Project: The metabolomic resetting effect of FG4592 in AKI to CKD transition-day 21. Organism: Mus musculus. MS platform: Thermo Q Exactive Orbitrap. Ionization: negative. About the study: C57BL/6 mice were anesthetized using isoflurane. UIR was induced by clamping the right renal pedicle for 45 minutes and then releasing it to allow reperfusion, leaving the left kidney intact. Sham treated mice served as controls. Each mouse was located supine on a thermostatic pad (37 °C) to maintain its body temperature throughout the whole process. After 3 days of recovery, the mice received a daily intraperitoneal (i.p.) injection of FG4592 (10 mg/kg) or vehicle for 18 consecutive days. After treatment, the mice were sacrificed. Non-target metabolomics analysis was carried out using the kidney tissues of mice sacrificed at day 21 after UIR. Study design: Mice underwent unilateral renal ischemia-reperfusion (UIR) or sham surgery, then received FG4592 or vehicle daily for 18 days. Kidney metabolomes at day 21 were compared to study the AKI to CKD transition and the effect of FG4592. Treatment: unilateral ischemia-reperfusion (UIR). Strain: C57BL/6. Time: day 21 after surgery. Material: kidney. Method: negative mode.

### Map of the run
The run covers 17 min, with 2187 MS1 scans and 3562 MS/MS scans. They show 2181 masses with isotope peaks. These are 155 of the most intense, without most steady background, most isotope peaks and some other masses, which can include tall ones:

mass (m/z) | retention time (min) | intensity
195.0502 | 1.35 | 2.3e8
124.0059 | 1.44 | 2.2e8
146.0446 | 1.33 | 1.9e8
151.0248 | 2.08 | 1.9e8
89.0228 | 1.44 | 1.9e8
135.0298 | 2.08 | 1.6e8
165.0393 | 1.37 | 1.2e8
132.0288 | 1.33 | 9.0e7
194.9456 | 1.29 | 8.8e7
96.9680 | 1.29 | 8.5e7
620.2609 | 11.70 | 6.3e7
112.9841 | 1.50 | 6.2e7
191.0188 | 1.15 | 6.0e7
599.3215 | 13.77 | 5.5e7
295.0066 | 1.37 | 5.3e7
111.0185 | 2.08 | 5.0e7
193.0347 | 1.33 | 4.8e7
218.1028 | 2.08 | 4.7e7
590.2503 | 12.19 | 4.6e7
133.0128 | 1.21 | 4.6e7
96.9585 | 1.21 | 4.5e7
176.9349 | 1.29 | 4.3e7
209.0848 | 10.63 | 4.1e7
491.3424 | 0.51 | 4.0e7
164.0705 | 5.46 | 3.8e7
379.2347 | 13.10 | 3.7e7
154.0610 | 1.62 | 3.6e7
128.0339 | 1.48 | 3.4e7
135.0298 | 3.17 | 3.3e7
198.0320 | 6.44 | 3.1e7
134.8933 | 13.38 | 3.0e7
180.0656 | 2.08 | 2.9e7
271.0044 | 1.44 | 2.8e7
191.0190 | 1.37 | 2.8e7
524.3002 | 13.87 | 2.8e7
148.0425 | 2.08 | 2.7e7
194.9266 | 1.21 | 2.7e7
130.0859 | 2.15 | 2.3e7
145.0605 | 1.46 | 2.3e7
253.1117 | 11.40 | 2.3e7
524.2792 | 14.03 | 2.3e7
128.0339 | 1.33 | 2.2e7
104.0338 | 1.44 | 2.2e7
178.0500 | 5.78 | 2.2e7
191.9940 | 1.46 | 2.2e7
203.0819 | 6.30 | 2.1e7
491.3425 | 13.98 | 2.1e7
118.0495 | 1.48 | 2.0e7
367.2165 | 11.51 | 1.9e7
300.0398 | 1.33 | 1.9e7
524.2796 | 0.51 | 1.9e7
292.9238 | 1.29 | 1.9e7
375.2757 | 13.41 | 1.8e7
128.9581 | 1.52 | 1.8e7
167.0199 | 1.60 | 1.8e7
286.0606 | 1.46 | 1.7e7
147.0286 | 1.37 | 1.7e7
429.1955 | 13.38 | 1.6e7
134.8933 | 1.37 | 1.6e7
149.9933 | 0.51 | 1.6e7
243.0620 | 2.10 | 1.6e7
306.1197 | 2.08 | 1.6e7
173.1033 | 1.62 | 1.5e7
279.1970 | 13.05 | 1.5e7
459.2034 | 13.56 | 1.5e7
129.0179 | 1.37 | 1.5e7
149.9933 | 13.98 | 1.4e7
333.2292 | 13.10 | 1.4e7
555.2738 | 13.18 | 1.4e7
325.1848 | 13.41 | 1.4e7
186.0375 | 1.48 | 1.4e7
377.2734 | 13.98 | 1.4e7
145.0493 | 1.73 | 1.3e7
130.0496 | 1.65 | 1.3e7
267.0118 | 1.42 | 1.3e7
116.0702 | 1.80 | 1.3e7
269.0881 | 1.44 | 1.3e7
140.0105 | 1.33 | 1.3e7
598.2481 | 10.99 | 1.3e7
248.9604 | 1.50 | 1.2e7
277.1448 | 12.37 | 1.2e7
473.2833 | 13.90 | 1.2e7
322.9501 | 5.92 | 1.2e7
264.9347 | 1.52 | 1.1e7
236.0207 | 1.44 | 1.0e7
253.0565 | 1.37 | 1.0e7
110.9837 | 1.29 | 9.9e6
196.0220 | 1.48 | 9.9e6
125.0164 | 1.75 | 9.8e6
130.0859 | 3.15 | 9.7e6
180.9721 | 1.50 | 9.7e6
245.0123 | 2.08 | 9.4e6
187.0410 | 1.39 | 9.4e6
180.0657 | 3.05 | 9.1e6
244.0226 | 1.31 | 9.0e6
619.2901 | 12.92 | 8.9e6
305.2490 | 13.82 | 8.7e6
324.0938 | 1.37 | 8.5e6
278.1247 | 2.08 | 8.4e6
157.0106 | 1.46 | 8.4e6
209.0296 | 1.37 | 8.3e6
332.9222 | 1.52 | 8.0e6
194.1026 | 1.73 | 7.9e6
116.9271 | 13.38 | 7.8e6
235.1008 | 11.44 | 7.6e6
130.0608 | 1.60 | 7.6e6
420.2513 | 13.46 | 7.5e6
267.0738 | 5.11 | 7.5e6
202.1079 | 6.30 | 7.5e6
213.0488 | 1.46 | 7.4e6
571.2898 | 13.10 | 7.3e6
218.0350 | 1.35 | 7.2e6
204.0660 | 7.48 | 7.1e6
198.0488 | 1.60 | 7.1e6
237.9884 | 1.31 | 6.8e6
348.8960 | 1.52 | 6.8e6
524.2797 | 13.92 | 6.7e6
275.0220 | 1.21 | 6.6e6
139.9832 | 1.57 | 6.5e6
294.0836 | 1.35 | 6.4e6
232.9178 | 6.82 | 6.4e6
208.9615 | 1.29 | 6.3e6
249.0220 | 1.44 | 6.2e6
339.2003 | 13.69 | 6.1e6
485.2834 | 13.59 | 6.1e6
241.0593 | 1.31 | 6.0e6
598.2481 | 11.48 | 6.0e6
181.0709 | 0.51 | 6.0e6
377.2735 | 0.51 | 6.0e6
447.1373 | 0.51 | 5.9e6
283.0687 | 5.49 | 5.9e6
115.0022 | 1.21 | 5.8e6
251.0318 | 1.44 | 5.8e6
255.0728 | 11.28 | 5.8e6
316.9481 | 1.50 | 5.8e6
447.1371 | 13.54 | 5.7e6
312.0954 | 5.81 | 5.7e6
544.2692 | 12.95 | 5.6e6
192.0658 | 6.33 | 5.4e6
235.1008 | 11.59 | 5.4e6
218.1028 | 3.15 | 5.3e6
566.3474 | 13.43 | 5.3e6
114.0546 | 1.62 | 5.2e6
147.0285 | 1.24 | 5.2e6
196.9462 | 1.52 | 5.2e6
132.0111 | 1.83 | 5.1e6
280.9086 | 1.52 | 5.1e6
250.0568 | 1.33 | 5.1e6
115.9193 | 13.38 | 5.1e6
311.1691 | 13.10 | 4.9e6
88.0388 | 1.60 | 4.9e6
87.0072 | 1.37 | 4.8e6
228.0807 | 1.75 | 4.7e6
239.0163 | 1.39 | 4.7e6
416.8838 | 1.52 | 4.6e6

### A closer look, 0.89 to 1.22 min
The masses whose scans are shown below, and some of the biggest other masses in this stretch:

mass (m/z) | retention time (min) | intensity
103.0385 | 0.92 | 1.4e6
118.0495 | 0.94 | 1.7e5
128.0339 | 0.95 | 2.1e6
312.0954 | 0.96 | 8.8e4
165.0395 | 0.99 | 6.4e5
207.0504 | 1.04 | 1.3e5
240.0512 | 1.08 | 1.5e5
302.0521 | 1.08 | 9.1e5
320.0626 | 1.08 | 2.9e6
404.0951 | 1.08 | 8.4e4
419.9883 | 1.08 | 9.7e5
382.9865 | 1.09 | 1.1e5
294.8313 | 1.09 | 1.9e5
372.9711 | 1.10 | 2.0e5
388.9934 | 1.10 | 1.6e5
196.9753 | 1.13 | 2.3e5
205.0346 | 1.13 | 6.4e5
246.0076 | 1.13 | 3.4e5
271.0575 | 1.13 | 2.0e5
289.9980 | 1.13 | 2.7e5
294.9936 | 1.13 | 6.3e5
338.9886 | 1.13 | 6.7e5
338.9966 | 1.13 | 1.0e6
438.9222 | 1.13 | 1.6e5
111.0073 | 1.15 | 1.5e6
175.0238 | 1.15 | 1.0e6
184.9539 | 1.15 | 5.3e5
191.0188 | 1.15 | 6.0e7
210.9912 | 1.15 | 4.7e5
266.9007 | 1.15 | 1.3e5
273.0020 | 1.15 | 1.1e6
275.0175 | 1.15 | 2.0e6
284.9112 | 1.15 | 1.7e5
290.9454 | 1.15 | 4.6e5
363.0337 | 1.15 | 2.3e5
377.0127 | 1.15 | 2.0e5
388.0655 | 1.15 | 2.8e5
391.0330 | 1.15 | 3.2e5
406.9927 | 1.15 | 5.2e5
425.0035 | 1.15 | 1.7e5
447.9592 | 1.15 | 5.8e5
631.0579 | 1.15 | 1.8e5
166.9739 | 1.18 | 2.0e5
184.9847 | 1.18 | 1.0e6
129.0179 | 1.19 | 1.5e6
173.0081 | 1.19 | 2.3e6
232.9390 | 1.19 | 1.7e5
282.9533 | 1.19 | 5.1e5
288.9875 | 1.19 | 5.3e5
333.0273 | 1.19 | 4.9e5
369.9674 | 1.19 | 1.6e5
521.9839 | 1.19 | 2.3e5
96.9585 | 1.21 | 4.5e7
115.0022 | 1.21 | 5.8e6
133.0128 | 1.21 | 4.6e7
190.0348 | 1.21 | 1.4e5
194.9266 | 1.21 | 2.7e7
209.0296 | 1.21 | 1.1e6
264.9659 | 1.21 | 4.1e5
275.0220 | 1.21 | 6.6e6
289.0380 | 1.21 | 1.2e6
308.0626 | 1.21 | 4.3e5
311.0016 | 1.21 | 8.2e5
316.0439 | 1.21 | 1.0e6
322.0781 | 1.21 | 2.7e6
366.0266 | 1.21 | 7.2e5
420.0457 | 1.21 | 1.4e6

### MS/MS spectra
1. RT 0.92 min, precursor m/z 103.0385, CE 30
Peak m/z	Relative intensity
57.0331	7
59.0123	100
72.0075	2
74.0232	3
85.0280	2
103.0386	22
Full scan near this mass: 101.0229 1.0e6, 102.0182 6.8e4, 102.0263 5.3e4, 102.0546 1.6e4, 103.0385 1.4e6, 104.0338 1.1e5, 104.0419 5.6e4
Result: Ion formula C4H7O3-; adduct and structure open.
Peak formulas, by exact mass: m/z 57.0331 C3H5O-; m/z 59.0123 C2H3O2-; m/z 103.0386 C4H7O3- precursor

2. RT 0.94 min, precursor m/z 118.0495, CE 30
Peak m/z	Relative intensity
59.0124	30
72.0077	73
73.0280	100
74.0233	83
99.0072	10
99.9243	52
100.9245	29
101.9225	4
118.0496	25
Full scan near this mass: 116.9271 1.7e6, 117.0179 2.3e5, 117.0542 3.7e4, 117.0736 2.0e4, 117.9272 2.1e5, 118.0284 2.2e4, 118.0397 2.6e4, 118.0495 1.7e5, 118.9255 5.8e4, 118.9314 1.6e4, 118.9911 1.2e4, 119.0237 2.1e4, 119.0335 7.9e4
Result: C4H8NO3-; most likely C4H9NO3 as [M-H]-. No structure assigned.
Peak formulas, by exact mass: m/z 59.0124 C2H3O2-; m/z 72.0077 C2H2NO2-; m/z 73.0280 C3H5O2-; m/z 74.0233 C2H4NO2-; m/z 118.0496 C4H8NO3- precursor
Structure candidates for C4H9NO3 [M-H]-, most likely first: threonine, CC(O)C(N)C(=O)O, p=0.45; O-methylserine, COCC(N)C(=O)O, p=0.15; 1-nitrosobutane-2,3-diol, CC(O)C(O)CN=O, p=0.03; not listed, p=0.37

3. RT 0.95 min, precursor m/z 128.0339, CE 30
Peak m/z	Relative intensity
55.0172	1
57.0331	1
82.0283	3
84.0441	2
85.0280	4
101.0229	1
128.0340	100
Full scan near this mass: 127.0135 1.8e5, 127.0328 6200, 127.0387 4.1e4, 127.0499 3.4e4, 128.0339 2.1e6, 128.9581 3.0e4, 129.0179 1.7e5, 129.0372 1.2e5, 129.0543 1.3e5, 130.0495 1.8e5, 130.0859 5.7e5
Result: The ion is best explained as C5H6NO3-.
Peak formulas, by exact mass: m/z 55.0172 C3H3O-; m/z 57.0331 C3H5O-; m/z 82.0283 C4H4NO-; m/z 84.0441 C4H6NO-; m/z 85.0280 C4H5O2-; m/z 101.0229 C4H5O3-; m/z 128.0340 C5H6NO3- precursor

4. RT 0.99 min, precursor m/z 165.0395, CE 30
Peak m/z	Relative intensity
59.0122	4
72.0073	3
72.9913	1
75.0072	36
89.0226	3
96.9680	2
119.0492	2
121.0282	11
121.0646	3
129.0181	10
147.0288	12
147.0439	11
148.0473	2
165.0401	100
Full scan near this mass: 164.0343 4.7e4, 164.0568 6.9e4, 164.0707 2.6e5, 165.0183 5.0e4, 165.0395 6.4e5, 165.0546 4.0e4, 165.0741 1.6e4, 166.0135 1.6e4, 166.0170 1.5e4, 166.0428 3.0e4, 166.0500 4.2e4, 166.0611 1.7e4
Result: Ion formula C5H9O6-; adduct and structure open.
Peak formulas, by exact mass: m/z 59.0122 C2H3O2-; m/z 75.0072 C2H3O3-; m/z 89.0226 C3H5O3-; m/z 129.0181 C5H5O4-; m/z 147.0288 C5H7O5-; m/z 165.0401 C5H9O6- precursor

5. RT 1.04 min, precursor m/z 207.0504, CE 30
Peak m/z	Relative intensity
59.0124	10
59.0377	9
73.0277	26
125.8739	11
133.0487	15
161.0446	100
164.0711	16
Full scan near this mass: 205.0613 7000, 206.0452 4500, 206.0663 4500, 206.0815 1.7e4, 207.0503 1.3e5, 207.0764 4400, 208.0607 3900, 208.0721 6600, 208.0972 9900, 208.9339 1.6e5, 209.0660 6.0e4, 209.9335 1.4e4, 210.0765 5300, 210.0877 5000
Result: Ion formula C7H11O7-; adduct and structure open.
Peak formulas, by exact mass: m/z 59.0124 C2H3O2-; m/z 73.0277 C3H5O2-; m/z 133.0487 C5H9O4-; m/z 161.0446 C6H9O5-

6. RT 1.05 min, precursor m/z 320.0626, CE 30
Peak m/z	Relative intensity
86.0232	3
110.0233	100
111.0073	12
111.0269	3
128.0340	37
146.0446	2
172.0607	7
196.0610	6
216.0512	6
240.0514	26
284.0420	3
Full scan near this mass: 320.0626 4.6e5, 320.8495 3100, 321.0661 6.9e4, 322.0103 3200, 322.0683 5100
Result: C11H14NO10-; most likely C11H15NO10 as [M-H]-. No structure assigned.
Peak formulas, by exact mass: m/z 110.0233 C5H4NO2-; m/z 111.0073 C5H3O3-; m/z 128.0340 C5H6NO3-; m/z 172.0607 C7H10NO4-; m/z 196.0610 C9H10NO4-; m/z 216.0512 C8H10NO6-; m/z 240.0514 C10H10NO6-
Structure candidates for C11H15NO10 [M-H]-, most likely first: O=C(O)CCC(NC(=O)CC(O)(CC(=O)O)C(=O)O)C(=O)O, p=0.47; O=C(O)CCC(NC(=O)C(O)(CC(=O)O)CC(=O)O)C(=O)O, p=0.30; not listed, p=0.23

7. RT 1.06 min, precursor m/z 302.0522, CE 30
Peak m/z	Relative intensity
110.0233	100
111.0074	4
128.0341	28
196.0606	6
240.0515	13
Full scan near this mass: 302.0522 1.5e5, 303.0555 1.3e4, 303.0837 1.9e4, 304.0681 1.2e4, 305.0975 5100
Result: C11H12NO9-; most likely C11H13NO9 as [M-H]-. No structure assigned.
Peak formulas, by exact mass: m/z 110.0233 C5H4NO2-; m/z 111.0074 C5H3O3-; m/z 128.0341 C5H6NO3-; m/z 196.0606 C9H10NO4-; m/z 240.0515 C10H10NO6-
Structure candidates for C11H13NO9 [M-H]-, most likely first: O=C(O)CCC(C(=O)O)N1C(=O)CC(O)(CC(=O)O)C1=O, p=0.12; O=C(O)C=C(CC(=O)NC(CCC(=O)O)C(=O)O)C(=O)O (in silico), p=0.11; not listed, p=0.77

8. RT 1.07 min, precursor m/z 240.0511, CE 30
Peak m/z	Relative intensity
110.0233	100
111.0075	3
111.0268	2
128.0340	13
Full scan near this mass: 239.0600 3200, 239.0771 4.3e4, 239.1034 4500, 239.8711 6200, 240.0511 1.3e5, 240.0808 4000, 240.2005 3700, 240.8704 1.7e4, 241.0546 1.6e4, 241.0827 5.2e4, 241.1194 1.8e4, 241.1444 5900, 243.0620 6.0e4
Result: Appears at about the same time as scan 6, which has this ion among its fragments, so it may be a piece formed before the scan. Going by this scan only: C10H10NO6-; most likely C10H11NO6 as [M-H]-. No structure assigned. This scan alone may not settle the call.
Peak formulas, by exact mass: m/z 110.0233 C5H4NO2-; m/z 128.0340 C5H6NO3-

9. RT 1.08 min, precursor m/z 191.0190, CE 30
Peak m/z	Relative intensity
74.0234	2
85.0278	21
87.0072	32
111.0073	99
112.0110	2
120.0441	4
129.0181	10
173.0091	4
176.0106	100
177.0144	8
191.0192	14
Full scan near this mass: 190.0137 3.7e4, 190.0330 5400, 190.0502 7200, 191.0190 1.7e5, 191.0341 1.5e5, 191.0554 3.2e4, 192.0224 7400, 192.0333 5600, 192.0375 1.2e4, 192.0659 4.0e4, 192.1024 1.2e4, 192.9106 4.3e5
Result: Ion formula C6H7O7-; adduct and structure open. The spectrum may be mixed.
Peak formulas, by exact mass: m/z 85.0278 C4H5O2-; m/z 87.0072 C3H3O3-; m/z 111.0073 C5H3O3-; m/z 129.0181 C5H5O4-; m/z 173.0091 C6H5O6-; m/z 191.0192 C6H7O7- precursor

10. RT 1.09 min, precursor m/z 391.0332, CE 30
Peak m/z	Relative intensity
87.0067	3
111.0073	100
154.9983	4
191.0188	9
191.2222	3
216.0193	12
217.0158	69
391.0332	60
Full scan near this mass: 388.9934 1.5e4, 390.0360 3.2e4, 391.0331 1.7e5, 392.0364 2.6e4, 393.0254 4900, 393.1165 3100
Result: Formula candidates: C17H11O11-, score 0.33.

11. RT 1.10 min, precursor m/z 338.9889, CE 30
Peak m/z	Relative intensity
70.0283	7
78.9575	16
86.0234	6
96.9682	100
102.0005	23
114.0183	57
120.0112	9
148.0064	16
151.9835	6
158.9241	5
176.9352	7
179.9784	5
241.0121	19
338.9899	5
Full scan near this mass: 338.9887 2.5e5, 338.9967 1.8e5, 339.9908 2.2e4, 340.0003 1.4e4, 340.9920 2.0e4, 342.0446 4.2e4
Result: C6H13O12P2-; most likely C6H14O12P2 as [M-H]-. No structure assigned.
Peak formulas, by exact mass: m/z 78.9575 O3P-; m/z 96.9682 H2O4P-; m/z 241.0121 C6H10O8P-
Structure candidates for C6H14O12P2 [M-H]-, most likely first: 1,6-di-O-phosphono-fructose, O=C(COP(=O)(O)O)C(O)C(O)C(O)COP(=O)(O)O, p=0.23; Fructose 2,6-bisphosphate, O=P(O)(O)OCC1OC(CO)(OP(=O)(O)O)C(O)C1O, p=0.16; Fosfructose, O=P(O)(O)OCC1OC(O)(COP(=O)(O)O)C(O)C1O, p=0.14; O=P(O)(O)OCC1OC(O)(CO)C(OP(=O)(O)O)C1O, p=0.11; O=CC(O)(COP(=O)(O)O)C(O)C(O)COP(=O)(O)O, p=0.05; not listed, p=0.31

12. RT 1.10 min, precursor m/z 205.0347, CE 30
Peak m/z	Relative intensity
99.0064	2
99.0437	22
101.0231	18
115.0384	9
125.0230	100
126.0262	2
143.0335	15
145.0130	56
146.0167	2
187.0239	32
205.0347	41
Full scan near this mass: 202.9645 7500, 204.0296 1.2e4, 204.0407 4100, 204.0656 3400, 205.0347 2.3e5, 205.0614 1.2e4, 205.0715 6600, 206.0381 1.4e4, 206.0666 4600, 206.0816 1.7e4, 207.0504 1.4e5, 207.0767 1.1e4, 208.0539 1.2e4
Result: Ion formula C7H9O7-; adduct and structure open.
Peak formulas, by exact mass: m/z 99.0437 C5H7O2-; m/z 101.0231 C4H5O3-; m/z 115.0384 C5H7O3-; m/z 125.0230 C6H5O3-; m/z 143.0335 C6H7O4-; m/z 145.0130 C5H5O5-; m/z 187.0239 C7H7O6-; m/z 205.0347 C7H9O7- precursor

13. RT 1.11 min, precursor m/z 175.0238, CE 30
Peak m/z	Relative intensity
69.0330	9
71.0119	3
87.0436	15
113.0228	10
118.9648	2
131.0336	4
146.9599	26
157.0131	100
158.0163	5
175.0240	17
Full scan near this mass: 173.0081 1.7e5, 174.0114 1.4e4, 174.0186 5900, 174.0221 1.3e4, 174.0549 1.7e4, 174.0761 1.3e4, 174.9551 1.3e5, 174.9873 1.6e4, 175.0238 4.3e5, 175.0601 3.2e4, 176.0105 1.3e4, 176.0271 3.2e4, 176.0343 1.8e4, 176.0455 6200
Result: Tricarballylic acid, C6H8O6, [M-H]-, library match (level 2). SMILES O=C(O)CC(CC(=O)O)C(=O)O.
Peak formulas, by exact mass: m/z 69.0330 C4H5O-; m/z 71.0119 C3H3O2-; m/z 87.0436 C4H7O2-; m/z 113.0228 C5H5O3-; m/z 131.0336 C5H7O4-; m/z 157.0131 C6H5O5-; m/z 175.0240 C6H7O6- precursor

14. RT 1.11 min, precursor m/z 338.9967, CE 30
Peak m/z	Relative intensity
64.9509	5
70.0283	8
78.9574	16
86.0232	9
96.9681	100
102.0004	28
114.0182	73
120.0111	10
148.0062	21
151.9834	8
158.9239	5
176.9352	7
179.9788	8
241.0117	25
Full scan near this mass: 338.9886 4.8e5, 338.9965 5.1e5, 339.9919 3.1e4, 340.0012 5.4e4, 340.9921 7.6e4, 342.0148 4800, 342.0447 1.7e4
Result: Low-mass fragments fit 114.0182 C4H4NO3-, 86.0232 C3H4NO2-, 70.0283 C3H4NO-. Formula candidates: C8H12N4O5PS2-, score 0.20.

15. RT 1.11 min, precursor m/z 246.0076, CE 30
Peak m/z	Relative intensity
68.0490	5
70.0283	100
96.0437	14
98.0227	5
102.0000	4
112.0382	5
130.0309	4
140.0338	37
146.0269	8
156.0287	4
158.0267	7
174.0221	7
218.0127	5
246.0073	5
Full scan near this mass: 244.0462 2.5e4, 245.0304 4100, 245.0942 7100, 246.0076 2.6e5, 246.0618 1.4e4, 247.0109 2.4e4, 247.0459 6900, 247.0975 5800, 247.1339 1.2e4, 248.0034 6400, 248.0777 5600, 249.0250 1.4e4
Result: Formula candidates: C8H8NO6S-, score 0.87. If right, neutral C8H9NO6S, [M-H]-. Under C8H8NO6S-: peaks explained: 218.0127 C7H8NO5S-, 174.0221 C6H8NO3S-, 158.0267 C6H8NO2S-, 156.0287 C6H6NO4-, 146.0269 C5H8NO2S-, 140.0338 C6H6NO3-, 130.0309 C5H8NOS-, 112.0382 C5H6NO2-, 98.0227 C4H4NO2-, 96.0437 C5H6NO-, 70.0283 C3H4NO-, 68.0490 C4H6N-.

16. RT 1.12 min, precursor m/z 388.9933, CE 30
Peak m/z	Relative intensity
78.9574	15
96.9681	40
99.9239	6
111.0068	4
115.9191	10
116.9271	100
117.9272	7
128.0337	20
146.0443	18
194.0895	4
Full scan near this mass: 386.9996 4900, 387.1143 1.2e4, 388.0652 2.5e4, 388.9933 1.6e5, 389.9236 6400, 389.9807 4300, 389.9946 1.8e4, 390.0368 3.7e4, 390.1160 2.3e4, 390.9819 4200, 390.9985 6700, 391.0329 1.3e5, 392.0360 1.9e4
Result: Likely inorganic or metal-containing ion.

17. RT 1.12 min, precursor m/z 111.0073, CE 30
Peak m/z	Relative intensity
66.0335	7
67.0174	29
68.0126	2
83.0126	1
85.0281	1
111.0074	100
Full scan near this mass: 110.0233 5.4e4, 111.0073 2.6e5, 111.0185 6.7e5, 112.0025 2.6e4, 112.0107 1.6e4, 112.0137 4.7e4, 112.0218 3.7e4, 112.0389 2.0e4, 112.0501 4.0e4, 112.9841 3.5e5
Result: C5H3O3-; most likely C5H4O3 as [M-H]-. No structure assigned. This scan alone may not settle the call. The spectrum may be mixed.
Peak formulas, by exact mass: m/z 67.0174 C4H3O-; m/z 83.0126 C4H3O2-; m/z 111.0074 C5H3O3- precursor
Structure candidates for C5H4O3 [M-H]-, most likely first: Itaconic anhydride, C=C1CC(=O)OC1=O, p=0.09; 4-hydroxy-5-methylidenefuran-2-one, C=C1OC(=O)C=C1O, p=0.05; 5-hydroxyfuran-2-carbaldehyde, O=Cc1ccc(O)o1, p=0.05; 2-Furoic acid, O=C(O)c1ccco1, p=0.05; 3-Furoic acid, O=C(O)c1ccoc1, p=0.05; not listed, p=0.71

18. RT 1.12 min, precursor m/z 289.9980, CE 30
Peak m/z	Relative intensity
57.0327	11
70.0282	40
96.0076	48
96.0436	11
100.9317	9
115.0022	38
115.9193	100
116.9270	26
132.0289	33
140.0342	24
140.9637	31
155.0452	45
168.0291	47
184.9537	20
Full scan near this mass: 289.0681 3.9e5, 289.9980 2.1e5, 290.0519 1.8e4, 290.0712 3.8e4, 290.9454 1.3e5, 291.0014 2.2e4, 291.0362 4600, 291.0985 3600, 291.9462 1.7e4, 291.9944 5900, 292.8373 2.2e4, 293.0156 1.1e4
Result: Low-mass fragments fit 115.0022 C4H3O4-, 70.0282 C3H4NO-, 57.0327 C3H5O-.

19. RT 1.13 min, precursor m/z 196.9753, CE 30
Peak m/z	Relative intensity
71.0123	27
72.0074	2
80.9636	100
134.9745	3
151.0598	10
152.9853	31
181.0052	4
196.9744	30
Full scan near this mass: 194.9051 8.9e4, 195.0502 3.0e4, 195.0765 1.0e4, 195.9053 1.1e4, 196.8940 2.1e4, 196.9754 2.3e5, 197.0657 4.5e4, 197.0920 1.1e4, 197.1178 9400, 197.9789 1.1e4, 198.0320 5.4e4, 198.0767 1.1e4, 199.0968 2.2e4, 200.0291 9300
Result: Likely inorganic or metal-containing ion.

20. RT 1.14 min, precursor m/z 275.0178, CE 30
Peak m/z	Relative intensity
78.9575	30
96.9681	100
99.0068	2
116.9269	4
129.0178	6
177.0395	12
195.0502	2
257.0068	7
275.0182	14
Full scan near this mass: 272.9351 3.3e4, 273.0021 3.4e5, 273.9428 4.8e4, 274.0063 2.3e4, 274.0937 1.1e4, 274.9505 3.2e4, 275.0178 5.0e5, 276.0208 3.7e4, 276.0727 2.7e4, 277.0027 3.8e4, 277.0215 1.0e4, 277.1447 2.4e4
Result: Level 2: 6-phosphogluconic acid | C6H13O10P | [M-H]- | O=C(O)C(O)C(O)C(O)C(O)COP(=O)(O)O Stereochemistry is not determined.
Peak formulas, by exact mass: m/z 78.9575 O3P- metaphosphate; m/z 96.9681 H2O4P- dihydrogen phosphate; m/z 99.0068 C4H3O3-; m/z 129.0178 C5H5O4-; m/z 177.0395 C6H9O6- (*CC(O)C(O)C(O)C(O)C(=O)O); m/z 257.0068 C6H10O9P-

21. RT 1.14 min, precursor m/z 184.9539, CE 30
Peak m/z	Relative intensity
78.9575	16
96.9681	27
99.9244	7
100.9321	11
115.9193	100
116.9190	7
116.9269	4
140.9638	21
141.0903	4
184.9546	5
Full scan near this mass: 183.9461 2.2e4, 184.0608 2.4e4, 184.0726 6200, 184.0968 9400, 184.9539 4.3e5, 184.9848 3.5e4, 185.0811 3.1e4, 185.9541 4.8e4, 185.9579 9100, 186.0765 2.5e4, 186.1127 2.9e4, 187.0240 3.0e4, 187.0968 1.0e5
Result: Likely inorganic or metal-containing ion.

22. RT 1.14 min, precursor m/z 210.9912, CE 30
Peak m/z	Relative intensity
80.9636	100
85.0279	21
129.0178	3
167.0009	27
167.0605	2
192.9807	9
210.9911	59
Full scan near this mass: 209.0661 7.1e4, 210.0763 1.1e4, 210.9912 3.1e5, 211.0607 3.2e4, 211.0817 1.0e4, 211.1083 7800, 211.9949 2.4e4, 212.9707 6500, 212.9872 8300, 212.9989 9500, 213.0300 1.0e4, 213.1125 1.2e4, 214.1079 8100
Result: C5H7O7S-; most likely C5H8O7S as [M-H]-. No structure assigned.
Peak formulas, by exact mass: m/z 80.9636 HO3S-; m/z 85.0279 C4H5O2-; m/z 167.0009 C4H7O5S-; m/z 192.9807 C5H5O6S-; m/z 210.9911 C5H7O7S- precursor
Structure candidates for C5H8O7S [M-H]-, most likely first: 2-(sulfomethyl)butanedioic acid, O=C(O)CC(CS(=O)(=O)O)C(=O)O, p=0.07; 3-sulfopentanedioic acid, O=C(O)CC(CC(=O)O)S(=O)(=O)O, p=0.06; not listed, p=0.87

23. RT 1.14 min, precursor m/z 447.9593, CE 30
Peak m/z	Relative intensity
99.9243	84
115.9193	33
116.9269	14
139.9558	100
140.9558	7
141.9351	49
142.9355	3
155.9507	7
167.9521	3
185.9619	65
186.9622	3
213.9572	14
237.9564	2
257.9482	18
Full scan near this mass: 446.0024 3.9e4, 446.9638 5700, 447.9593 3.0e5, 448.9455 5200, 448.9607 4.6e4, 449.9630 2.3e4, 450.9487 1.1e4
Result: Likely inorganic or metal-containing ion.

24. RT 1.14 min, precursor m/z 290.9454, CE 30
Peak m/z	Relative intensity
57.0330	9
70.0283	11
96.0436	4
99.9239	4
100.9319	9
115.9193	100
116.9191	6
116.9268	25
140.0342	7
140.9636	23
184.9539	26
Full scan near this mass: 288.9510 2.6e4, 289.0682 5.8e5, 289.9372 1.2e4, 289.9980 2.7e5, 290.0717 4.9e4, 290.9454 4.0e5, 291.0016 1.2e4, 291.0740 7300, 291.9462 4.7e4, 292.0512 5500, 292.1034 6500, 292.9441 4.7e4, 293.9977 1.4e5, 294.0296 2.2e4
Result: Likely inorganic or metal-containing ion.

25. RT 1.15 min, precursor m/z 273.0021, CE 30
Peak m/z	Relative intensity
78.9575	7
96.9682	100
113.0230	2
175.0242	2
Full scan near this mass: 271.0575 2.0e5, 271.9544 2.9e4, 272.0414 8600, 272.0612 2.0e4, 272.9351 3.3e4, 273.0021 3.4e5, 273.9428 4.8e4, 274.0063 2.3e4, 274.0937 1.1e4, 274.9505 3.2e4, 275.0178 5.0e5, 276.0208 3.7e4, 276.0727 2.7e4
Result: C6H10O10P-; most likely C6H11O10P as [M-H]-. No structure assigned. Likely class: Organooxygen compounds.
Peak formulas, by exact mass: m/z 78.9575 O3P-; m/z 96.9682 H2O4P-
Structure candidates for C6H11O10P [M-H]-, most likely first: glucuronic acid 1-phosphate, O=C(O)C1OC(OP(=O)(O)O)C(O)C(O)C1O, p=0.12; 6-phospho-2-dehydro-gluconate, O=C(O)C(=O)C(O)C(O)C(O)COP(=O)(O)O, p=0.10; 2,3,4-trihydroxy-6-oxo-5-phosphonooxyhexanoic acid, O=CC(OP(=O)(O)O)C(O)C(O)C(O)C(=O)O, p=0.06; 4,5,6-trihydroxy-2-oxo-3-phosphonooxyhexanoic acid, O=C(O)C(=O)C(OP(=O)(O)O)C(O)C(O)CO, p=0.04; not listed, p=0.68

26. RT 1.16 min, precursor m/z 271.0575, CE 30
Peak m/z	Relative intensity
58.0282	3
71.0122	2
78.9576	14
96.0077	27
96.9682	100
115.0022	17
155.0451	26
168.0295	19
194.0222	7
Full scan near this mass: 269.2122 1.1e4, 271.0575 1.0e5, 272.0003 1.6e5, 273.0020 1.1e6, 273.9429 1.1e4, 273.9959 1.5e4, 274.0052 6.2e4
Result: C10H11N2O7-; most likely C10H12N2O7 as [M-H]-. No structure assigned. Some main peaks are unassigned, so the spectrum may be mixed.

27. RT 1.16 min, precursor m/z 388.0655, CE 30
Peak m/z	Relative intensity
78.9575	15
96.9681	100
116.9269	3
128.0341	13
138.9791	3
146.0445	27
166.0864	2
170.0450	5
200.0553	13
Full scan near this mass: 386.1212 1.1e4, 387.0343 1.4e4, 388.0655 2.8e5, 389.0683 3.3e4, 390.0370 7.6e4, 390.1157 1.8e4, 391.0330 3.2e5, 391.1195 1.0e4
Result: C11H19NO12P-; most likely C11H20NO12P as [M-H]-. No structure assigned.
Peak formulas, by exact mass: m/z 78.9575 O3P-; m/z 96.9681 H2O4P-; m/z 128.0341 C5H6NO3-; m/z 146.0445 C5H8NO4-; m/z 170.0450 C7H8NO4-; m/z 200.0553 C8H10NO5-
Structure candidates for C11H20NO12P [M-H]-, most likely first: 5-N-Acetyl-9-O-phospho-neuraminic acid, CC(=O)NC1C(O)CC(O)(C(=O)O)OC1C(O)C(O)COP(=O)(O)O, p=0.23; CC(=O)NC(C(O)CC(=O)C(=O)O)C(O)C(O)C(O)COP(=O)(O)O, p=0.05; NC(CCC(=O)OC(C=O)C(O)C(O)C(O)COP(=O)(O)O)C(=O)O, p=0.04; not listed, p=0.68

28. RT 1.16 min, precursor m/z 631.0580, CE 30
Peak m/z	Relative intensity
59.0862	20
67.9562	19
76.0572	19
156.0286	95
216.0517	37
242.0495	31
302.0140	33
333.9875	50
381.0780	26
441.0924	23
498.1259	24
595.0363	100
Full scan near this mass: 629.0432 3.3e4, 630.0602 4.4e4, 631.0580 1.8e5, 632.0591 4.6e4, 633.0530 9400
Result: Losses from the precursor: 2 H2O to 595.0363. Low-mass fragments fit 59.0862 C4H11-.

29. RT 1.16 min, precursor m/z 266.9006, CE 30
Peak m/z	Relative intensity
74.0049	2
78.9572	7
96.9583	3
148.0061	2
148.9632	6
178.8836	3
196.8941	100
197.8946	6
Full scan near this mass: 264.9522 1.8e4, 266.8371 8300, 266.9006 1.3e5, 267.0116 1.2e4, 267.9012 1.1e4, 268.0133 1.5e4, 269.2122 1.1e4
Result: Likely inorganic or metal-containing ion.

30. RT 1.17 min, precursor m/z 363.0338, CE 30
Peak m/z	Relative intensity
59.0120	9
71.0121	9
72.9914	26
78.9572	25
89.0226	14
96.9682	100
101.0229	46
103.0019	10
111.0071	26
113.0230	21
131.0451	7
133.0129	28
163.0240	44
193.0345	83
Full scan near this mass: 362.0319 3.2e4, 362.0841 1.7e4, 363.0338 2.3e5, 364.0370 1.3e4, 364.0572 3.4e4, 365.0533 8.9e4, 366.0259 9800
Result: Formula candidates: C9H16O13P-, score 0.54; C10H12N4O9P-, score 0.45. If right, neutral C9H17O13P, [M-H]-. Under C9H16O13P-: fragment formulas: 193.0345 C6H9O7-, 163.0240 C5H7O6-, 133.0129 C4H5O5-, 113.0230 C5H5O3-, 111.0071 C5H3O3-, 103.0019 C3H3O4-, 101.0229 C4H5O3-, 96.9682 H2O4P-, 89.0226 C3H5O3-, 78.9572 O3P-, 72.9914 C2HO3-, 71.0121 C3H3O2-, 59.0120 C2H3O2-.

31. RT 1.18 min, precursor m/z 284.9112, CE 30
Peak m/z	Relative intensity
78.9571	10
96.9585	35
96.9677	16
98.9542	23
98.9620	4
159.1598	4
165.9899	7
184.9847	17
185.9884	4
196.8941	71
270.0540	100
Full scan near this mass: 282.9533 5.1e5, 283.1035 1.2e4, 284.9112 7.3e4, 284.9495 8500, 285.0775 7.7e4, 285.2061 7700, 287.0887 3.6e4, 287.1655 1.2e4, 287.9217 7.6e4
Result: Likely inorganic or metal-containing ion. This scan alone may not settle the call. The spectrum may be mixed.

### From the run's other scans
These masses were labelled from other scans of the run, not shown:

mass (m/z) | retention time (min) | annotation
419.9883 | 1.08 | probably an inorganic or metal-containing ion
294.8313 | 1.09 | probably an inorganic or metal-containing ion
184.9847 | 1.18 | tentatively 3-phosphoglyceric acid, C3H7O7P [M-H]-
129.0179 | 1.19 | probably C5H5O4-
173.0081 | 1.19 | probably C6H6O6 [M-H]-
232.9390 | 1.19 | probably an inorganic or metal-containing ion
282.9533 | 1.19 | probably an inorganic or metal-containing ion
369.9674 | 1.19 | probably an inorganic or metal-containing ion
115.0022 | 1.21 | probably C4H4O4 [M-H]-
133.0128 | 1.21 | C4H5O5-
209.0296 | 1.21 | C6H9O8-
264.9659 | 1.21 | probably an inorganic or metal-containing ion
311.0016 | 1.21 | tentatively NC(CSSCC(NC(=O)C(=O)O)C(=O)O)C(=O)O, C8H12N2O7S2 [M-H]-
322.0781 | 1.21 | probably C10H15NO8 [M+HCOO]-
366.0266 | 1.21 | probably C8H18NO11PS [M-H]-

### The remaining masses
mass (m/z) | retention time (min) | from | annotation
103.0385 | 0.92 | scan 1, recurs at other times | C4H7O3- (perhaps background, or a peak's tail)
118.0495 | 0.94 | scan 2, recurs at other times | probably C4H9NO3 [M-H]- (perhaps background, or a peak's tail)
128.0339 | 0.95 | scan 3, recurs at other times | C5H6NO3- (perhaps background, or a peak's tail)
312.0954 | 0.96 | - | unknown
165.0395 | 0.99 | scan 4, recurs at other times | C5H9O6- (perhaps background, or a peak's tail)
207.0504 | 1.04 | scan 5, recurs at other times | C7H11O7- (perhaps background, or a peak's tail)
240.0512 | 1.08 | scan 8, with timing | C10H10NO6-, probably an in-source fragment of the molecule that gives 320.0626 (C11H15NO10)
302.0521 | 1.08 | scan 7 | probably C11H13NO9 [M-H]-
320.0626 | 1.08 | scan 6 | probably C11H15NO10 [M-H]-
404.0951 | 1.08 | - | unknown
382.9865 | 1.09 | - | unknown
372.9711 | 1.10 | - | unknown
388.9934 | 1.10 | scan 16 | probably an inorganic or metal-containing ion
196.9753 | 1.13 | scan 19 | probably an inorganic or metal-containing ion
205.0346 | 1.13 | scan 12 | C7H9O7-
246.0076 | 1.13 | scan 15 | unknown
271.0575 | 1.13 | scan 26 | probably C10H12N2O7 [M-H]- (the spectrum may be mixed)
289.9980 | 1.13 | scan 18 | unknown
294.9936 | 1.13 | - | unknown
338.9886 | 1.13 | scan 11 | probably C6H14O12P2 [M-H]-
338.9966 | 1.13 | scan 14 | unknown
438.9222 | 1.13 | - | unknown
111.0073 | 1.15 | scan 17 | probably C5H4O3 [M-H]- (the spectrum may be mixed)
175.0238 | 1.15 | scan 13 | putatively Tricarballylic acid, C6H8O6 [M-H]-
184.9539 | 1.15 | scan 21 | probably an inorganic or metal-containing ion
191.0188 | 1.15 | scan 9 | C6H7O7- (the spectrum may be mixed)
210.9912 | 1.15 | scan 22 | probably C5H8O7S [M-H]-
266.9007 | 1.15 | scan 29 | probably an inorganic or metal-containing ion
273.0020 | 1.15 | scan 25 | probably C6H11O10P [M-H]-
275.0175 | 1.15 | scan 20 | putatively 6-phosphogluconic acid, C6H13O10P [M-H]-
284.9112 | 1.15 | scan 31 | probably an inorganic or metal-containing ion
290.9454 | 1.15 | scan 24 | probably an inorganic or metal-containing ion
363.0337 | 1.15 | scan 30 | unknown
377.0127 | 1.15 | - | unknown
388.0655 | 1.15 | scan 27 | probably C11H20NO12P [M-H]-
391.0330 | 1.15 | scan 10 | unknown
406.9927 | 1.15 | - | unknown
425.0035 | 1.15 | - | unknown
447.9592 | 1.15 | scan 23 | probably an inorganic or metal-containing ion
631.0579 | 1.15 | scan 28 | unknown
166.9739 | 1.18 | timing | probably [M-H-H2O]- of the molecule that gives 184.9847 (tentatively 3-phosphoglyceric acid)
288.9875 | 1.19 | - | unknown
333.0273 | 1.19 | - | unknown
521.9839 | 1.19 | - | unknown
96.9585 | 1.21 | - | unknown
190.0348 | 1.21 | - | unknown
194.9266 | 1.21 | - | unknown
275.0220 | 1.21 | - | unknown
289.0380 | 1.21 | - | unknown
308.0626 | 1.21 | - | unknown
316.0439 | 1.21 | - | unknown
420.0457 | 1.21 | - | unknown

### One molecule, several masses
- At 1.08 min, 2 masses probably come from one molecule, C11H15NO10: 320.0626 [M-H]- and 240.0512 fragment.
- At 1.18 min, 2 masses probably come from one molecule, tentatively 3-phosphoglyceric acid (C3H7O7P): 184.9847 [M-H]- and 166.9739 [M-H-H2O]-.